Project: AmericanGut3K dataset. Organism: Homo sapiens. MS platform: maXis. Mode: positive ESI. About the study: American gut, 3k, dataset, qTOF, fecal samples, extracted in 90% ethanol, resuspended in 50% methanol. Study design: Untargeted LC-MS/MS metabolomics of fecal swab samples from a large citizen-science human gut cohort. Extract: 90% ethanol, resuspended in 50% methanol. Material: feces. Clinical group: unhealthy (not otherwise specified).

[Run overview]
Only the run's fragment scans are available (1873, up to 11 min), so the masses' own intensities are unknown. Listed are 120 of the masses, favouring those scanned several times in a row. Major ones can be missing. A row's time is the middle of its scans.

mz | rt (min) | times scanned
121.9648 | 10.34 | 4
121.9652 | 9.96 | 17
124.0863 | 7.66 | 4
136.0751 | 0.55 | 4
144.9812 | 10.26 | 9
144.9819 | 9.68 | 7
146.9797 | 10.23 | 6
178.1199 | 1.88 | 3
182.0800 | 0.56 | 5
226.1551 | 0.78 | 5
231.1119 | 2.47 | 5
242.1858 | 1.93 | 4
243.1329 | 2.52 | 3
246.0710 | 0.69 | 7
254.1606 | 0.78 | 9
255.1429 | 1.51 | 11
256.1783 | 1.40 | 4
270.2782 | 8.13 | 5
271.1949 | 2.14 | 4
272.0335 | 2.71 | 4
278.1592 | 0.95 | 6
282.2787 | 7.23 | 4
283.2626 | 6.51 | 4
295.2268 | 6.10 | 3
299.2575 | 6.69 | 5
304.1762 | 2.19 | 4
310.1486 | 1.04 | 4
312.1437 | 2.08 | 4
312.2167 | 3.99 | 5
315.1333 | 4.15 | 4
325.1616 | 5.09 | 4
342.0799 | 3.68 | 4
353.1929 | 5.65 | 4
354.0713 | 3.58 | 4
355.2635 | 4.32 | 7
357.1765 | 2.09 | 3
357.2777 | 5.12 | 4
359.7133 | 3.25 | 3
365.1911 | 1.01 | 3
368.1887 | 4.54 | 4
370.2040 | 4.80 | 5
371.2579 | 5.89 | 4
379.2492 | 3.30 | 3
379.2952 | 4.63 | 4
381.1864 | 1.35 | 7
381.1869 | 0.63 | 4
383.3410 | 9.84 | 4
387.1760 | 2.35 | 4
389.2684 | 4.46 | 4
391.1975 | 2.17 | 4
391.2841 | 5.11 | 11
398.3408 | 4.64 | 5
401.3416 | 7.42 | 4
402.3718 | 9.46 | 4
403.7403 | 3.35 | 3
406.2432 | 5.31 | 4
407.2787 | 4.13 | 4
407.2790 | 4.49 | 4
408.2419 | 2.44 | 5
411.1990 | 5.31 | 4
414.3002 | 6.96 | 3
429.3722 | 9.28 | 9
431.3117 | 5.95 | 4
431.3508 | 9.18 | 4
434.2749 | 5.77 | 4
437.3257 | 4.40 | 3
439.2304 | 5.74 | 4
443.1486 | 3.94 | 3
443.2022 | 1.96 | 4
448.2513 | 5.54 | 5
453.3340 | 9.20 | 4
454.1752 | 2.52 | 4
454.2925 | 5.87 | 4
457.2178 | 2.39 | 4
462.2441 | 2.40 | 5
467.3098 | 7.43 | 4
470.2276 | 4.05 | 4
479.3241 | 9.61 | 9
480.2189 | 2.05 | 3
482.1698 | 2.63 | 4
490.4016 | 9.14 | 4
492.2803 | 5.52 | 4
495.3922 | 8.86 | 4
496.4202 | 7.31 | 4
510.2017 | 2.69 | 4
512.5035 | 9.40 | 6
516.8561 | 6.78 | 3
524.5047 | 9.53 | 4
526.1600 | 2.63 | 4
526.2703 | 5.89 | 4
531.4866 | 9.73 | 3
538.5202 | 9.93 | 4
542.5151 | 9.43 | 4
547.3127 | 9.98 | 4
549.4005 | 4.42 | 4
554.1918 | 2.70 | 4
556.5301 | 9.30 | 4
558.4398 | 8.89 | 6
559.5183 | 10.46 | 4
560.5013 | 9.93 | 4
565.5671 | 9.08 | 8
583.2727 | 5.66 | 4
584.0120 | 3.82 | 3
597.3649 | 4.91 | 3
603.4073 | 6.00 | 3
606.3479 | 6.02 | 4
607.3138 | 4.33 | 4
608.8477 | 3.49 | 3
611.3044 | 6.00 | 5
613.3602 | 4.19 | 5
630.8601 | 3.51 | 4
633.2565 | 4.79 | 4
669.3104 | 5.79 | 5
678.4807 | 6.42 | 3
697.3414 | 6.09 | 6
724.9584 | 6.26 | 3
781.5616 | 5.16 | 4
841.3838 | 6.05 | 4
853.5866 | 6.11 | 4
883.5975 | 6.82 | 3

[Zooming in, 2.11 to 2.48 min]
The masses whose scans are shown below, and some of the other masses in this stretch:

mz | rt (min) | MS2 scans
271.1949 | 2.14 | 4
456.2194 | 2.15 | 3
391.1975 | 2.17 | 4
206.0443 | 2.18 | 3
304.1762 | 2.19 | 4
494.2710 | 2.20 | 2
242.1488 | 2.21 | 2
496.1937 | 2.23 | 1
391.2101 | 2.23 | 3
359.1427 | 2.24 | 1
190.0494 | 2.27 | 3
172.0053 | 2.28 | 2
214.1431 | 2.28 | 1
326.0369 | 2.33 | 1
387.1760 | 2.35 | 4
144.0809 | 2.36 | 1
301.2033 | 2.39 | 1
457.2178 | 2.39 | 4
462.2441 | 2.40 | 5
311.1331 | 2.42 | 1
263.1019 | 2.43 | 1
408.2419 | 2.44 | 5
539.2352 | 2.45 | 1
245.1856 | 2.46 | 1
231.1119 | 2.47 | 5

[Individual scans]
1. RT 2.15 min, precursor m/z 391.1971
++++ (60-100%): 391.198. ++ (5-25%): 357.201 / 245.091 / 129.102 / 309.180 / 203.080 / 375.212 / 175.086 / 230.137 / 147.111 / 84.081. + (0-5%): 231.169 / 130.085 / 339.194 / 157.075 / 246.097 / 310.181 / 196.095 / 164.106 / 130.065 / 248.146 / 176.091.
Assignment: Likely formula C19H26N4O5 ([M+H]+, ion C19H27N4O5+).
Chance of each structure for C19H26N4O5 [M+H]+:
- NCCCCC(NC(=O)CC1NC(=O)C(Cc2ccccc2)NC1=O)C(=O)O (in silico) 0.15
- other 0.85
Fragment ions:
- 391.198 C19H27N4O5+ precursor
- 309.180 C16H25N2O4+
- 245.091 C13H13N2O3+
- 231.169 C11H23N2O3+
- 230.137 C11H20NO4+
- 203.080 C11H11N2O2+
- 196.095 C10H14NO3+
- 175.086 C10H11N2O+
- 164.106 C10H14NO+
- 157.075 C10H9N2+
- 147.111 C6H15N2O2+
- 130.085 C6H12NO2+
- 130.065 C9H8N+
- 129.102 C6H13N2O+
- 84.081 C5H10N+

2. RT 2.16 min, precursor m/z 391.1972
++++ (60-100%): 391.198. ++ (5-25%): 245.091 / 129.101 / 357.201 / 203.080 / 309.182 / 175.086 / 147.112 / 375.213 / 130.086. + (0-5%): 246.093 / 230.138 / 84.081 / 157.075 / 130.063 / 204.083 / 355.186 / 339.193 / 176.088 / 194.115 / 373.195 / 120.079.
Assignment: Likely formula C19H26N4O5 ([M+H]+, ion C19H27N4O5+).
Chance of each structure for C19H26N4O5 [M+H]+:
- NCCCCC(NC(=O)CC1NC(=O)C(Cc2ccccc2)NC1=O)C(=O)O (in silico) 0.15
- other 0.85
Fragment ions:
- 391.198 C19H27N4O5+ precursor
- 245.091 C13H13N2O3+
- 230.138 C11H20NO4+
- 203.080 C11H11N2O2+
- 175.086 C10H11N2O+
- 157.075 C10H9N2+
- 147.112 C6H15N2O2+
- 130.086 C6H12NO2+
- 130.063 C9H8N+
- 129.101 C6H13N2O+
- 120.079 C8H10N+
- 84.081 C5H10N+

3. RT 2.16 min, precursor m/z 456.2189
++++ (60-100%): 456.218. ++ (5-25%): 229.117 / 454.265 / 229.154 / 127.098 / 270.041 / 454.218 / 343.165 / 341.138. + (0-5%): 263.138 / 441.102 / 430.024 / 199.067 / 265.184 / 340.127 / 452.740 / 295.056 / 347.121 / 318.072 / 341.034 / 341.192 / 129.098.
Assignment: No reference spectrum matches. No confident formula.

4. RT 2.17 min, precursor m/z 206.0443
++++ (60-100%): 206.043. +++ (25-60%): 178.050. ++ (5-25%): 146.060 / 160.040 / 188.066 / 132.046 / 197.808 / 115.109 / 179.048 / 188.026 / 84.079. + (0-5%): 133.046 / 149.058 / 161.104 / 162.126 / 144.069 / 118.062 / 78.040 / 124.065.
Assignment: Likely formula C10H7NO4 ([M+H]+, ion C10H8NO4+).

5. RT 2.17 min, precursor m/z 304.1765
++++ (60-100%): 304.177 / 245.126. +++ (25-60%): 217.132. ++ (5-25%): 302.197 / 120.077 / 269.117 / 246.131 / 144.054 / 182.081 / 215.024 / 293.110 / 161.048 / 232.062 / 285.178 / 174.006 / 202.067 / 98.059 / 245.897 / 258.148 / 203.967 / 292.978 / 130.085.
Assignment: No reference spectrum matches. No confident formula.

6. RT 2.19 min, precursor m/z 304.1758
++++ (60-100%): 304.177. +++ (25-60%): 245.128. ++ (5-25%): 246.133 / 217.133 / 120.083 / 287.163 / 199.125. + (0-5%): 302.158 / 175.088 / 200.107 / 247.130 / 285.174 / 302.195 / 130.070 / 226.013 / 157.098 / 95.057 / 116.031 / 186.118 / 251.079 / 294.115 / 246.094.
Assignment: Composition C14H26NO6+; not identified further. A better scan would help confirm this.

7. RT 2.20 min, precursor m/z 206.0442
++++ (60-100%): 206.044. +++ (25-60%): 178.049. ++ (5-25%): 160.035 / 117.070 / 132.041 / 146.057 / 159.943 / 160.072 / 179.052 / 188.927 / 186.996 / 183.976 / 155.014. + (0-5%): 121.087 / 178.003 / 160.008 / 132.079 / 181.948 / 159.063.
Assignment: Likely formula C10H7NO4 ([M+H]+, ion C10H8NO4+).

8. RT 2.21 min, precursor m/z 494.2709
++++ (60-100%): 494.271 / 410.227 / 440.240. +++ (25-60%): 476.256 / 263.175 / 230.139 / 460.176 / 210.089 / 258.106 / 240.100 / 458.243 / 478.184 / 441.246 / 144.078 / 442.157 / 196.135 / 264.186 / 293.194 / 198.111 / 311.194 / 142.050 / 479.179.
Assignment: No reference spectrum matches. No confident formula. Neutral losses: 3 H2O to 440.240. Small ions: 142.050 C6H8NO3+.

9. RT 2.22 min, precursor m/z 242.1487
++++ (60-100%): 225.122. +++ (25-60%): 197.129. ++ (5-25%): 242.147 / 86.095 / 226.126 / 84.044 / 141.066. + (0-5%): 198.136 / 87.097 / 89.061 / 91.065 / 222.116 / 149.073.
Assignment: [M+H]+ of C11H19N3O3; a weak lead is CC(C)CC1NC(=O)C(CCC(N)=O)NC1=O or something close to it.
Fragment ions:
- 242.147 C11H20N3O3+ precursor
- 225.122 C11H17N2O3+
- 197.129 C10H17N2O2+
- 141.066 C6H9N2O2+
- 86.095 C5H12N+
- 84.044 C4H6NO+

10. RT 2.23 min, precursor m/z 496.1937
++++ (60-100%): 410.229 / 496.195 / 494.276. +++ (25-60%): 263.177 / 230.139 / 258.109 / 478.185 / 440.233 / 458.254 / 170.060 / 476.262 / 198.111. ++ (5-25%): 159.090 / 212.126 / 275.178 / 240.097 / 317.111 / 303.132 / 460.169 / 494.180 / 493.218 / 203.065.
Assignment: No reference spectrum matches. No confident formula. Neutral losses: 2 H2O to 460.169.

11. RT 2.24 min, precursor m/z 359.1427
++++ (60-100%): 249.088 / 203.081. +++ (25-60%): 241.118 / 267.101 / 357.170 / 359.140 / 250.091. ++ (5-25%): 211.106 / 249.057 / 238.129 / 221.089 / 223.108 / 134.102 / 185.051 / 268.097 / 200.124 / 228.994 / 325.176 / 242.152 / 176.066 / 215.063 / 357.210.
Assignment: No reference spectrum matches. No confident formula.

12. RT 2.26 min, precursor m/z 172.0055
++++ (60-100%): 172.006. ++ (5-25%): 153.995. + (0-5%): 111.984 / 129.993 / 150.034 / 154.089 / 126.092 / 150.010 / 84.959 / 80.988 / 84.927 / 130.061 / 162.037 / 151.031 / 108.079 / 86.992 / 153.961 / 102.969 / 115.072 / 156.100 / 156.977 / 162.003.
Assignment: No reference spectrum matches. Candidate ion formulas, none certain: C6H6NO3S+, score 0.23. Neutral losses: H2O to 153.995, C2H4O2 to 111.984.

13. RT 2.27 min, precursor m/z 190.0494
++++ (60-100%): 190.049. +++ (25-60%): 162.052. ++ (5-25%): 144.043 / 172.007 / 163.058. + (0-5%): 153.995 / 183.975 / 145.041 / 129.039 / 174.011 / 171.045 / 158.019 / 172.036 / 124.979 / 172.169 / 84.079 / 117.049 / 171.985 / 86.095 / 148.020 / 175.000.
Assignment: Composition C10H8NO3+; not identified further. A better scan would help confirm this.

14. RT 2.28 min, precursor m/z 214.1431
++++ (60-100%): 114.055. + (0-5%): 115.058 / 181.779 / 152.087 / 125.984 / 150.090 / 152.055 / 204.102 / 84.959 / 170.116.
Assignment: Likely formula C11H19NO3 ([M+H]+, ion C11H20NO3+). A better scan would help confirm this.
Fragment ions:
- 114.055 C5H8NO2+

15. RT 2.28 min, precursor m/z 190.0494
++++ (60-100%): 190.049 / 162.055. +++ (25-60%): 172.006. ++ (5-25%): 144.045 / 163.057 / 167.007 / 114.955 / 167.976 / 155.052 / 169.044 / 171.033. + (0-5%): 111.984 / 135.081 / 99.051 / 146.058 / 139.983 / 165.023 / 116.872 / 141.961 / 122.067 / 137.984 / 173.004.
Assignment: Likely formula C10H7NO3 ([M+H]+, ion C10H8NO3+).
Fragment ions:
- 190.049 C10H8NO3+ precursor
- 162.055 C9H8NO2+
- 146.058 C9H8NO+
- 144.045 C9H6NO+

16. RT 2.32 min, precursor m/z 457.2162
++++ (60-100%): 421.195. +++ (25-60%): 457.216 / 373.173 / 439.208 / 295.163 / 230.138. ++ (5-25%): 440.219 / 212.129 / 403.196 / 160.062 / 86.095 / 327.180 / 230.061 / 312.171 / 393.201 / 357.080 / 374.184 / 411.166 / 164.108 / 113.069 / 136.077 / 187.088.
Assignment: Likely formula C21H32N2O9 ([M+H]+, ion C21H33N2O9+). Likely class: Carboxylic acids and derivatives. A better scan would help confirm this.
Fragment ions:
- 457.216 C21H33N2O9+ precursor
- 439.208 C21H31N2O8+
- 421.195 C21H29N2O7+
- 403.196 C19H31O9+
- 393.201 C20H29N2O6+
- 373.173 C20H25N2O5+
- 327.180 C17H27O6+
- 295.163 C15H23N2O4+
- 230.138 C11H20NO4+
- 86.095 C5H12N+

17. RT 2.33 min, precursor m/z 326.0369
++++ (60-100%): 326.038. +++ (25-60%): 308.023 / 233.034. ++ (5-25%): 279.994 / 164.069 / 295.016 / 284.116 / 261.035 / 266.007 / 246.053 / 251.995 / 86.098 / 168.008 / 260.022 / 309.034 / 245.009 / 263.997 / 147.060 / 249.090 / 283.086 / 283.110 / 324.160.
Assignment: Tentatively Urothion, CSc1c(C(O)CO)sc2nc3nc(N)[nH]c(=O)c3nc12 (C11H11N5O3S2, [M+H]+).

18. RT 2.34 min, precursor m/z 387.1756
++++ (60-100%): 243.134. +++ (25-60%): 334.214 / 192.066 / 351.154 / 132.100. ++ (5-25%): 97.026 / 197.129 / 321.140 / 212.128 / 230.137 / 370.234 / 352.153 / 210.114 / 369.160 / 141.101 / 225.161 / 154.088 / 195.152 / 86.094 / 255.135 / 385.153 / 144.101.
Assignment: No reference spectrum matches. No confident formula. Neutral losses: 2 H2O to 351.154.

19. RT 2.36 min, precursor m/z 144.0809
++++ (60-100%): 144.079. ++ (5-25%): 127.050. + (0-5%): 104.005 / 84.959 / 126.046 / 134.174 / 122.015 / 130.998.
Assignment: Best ion formula, uncertain: C10H10N+.

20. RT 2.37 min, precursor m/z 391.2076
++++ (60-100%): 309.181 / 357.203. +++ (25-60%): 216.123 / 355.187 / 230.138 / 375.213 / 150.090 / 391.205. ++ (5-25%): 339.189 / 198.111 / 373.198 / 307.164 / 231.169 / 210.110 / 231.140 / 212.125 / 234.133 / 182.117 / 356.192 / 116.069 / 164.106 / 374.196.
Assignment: Likely formula C17H30N2O8 ([M+H]+, ion C17H31N2O8+).
Fragment ions:
- 391.205 C17H31N2O8+ precursor
- 355.187 C17H27N2O6+
- 309.181 C16H25N2O4+
- 307.164 C16H23N2O4+
- 234.133 C10H20NO5+
- 231.169 C11H23N2O3+
- 230.138 C11H20NO4+
- 216.123 C10H18NO4+
- 210.110 C11H16NO3+
- 198.111 C10H16NO3+
- 182.117 C10H16NO2+
- 164.106 C10H14NO+
- 150.090 C9H12NO+
- 116.069 C5H10NO2+

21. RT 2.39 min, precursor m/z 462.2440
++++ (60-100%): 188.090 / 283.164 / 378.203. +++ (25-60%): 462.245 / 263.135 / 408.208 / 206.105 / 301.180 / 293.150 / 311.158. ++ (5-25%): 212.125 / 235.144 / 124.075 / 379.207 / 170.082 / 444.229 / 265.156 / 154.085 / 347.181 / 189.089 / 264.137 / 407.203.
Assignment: Likely formula C20H35N3O9 ([M+H]+, ion C20H36N3O9+).
Chance of each structure for C20H35N3O9 [M+H]+:
- CC(C)CC(NC(=O)C(C)NCC(=O)C(O)C(O)C(O)CO)C(=O)N1CCCC1C(=O)O (in silico) 0.11
- CCC(C)C(NC(=O)C(C)NCC(=O)C(O)C(O)C(O)CO)C(=O)N1CCCC1C(=O)O (in silico) 0.04
- other 0.85
Fragment ions:
- 462.245 C20H36N3O9+ precursor
- 444.229 C20H34N3O8+
- 378.203 C19H28N3O5+
- 347.181 C15H27N2O7+
- 311.158 C15H23N2O5+
- 301.180 C19H25O3+
- 283.164 C14H23N2O4+
- 235.144 C13H19N2O2+
- 188.090 C8H14NO4+
- 170.082 C8H12NO3+
- 154.085 C8H12NO2+
- 124.075 C7H10NO+

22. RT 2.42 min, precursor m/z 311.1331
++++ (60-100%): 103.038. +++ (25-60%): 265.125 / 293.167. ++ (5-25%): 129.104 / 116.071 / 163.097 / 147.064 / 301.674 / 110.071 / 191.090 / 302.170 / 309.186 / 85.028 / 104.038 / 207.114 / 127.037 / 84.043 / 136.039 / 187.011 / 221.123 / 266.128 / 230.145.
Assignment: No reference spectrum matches. No confident formula. Neutral losses: CH2O2 to 265.125. Small ions: 116.071 C5H10NO2+, 103.038 C4H7O3+, 85.028 C4H5O2+.

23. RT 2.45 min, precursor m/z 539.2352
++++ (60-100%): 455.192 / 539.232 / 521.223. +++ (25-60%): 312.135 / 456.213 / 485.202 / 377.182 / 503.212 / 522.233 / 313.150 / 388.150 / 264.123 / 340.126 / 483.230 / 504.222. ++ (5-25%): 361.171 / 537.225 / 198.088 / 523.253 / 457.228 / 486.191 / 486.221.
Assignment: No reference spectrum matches. Candidate ion formulas, none certain: C24H35N4O10+, score 0.11. Neutral losses: H2O to 521.223, 2 H2O to 503.212, 3 H2O to 485.202, C6H10O5 to 377.182.

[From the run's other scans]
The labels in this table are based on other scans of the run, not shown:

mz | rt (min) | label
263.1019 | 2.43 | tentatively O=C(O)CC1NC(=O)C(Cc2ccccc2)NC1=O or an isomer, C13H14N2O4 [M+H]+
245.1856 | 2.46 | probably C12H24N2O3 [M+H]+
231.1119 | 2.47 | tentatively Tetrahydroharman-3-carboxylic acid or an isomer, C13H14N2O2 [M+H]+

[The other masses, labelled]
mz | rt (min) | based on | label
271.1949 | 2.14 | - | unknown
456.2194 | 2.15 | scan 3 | unknown
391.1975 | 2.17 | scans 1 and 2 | probably C19H26N4O5 [M+H]+
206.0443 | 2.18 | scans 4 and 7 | probably C10H7NO4 [M+H]+
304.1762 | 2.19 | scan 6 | probably C14H26NO6+
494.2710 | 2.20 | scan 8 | unknown
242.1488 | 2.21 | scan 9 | tentatively CC(C)CC1NC(=O)C(CCC(N)=O)NC1=O or an isomer, C11H19N3O3 [M+H]+
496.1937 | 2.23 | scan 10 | unknown
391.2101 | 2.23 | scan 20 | probably C17H30N2O8 [M+H]+
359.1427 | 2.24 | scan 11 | unknown
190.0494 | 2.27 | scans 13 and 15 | probably C10H7NO3 [M+H]+
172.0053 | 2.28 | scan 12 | unknown
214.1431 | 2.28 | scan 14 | probably C11H19NO3 [M+H]+
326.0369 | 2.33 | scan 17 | tentatively Urothion, C11H11N5O3S2 [M+H]+
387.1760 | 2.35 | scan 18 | unknown
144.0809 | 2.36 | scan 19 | tentatively C10H10N+
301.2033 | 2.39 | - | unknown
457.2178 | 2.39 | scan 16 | probably C21H32N2O9 [M+H]+
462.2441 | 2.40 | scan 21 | probably C20H35N3O9 [M+H]+
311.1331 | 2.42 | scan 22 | unknown
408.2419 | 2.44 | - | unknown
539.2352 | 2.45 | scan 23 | unknown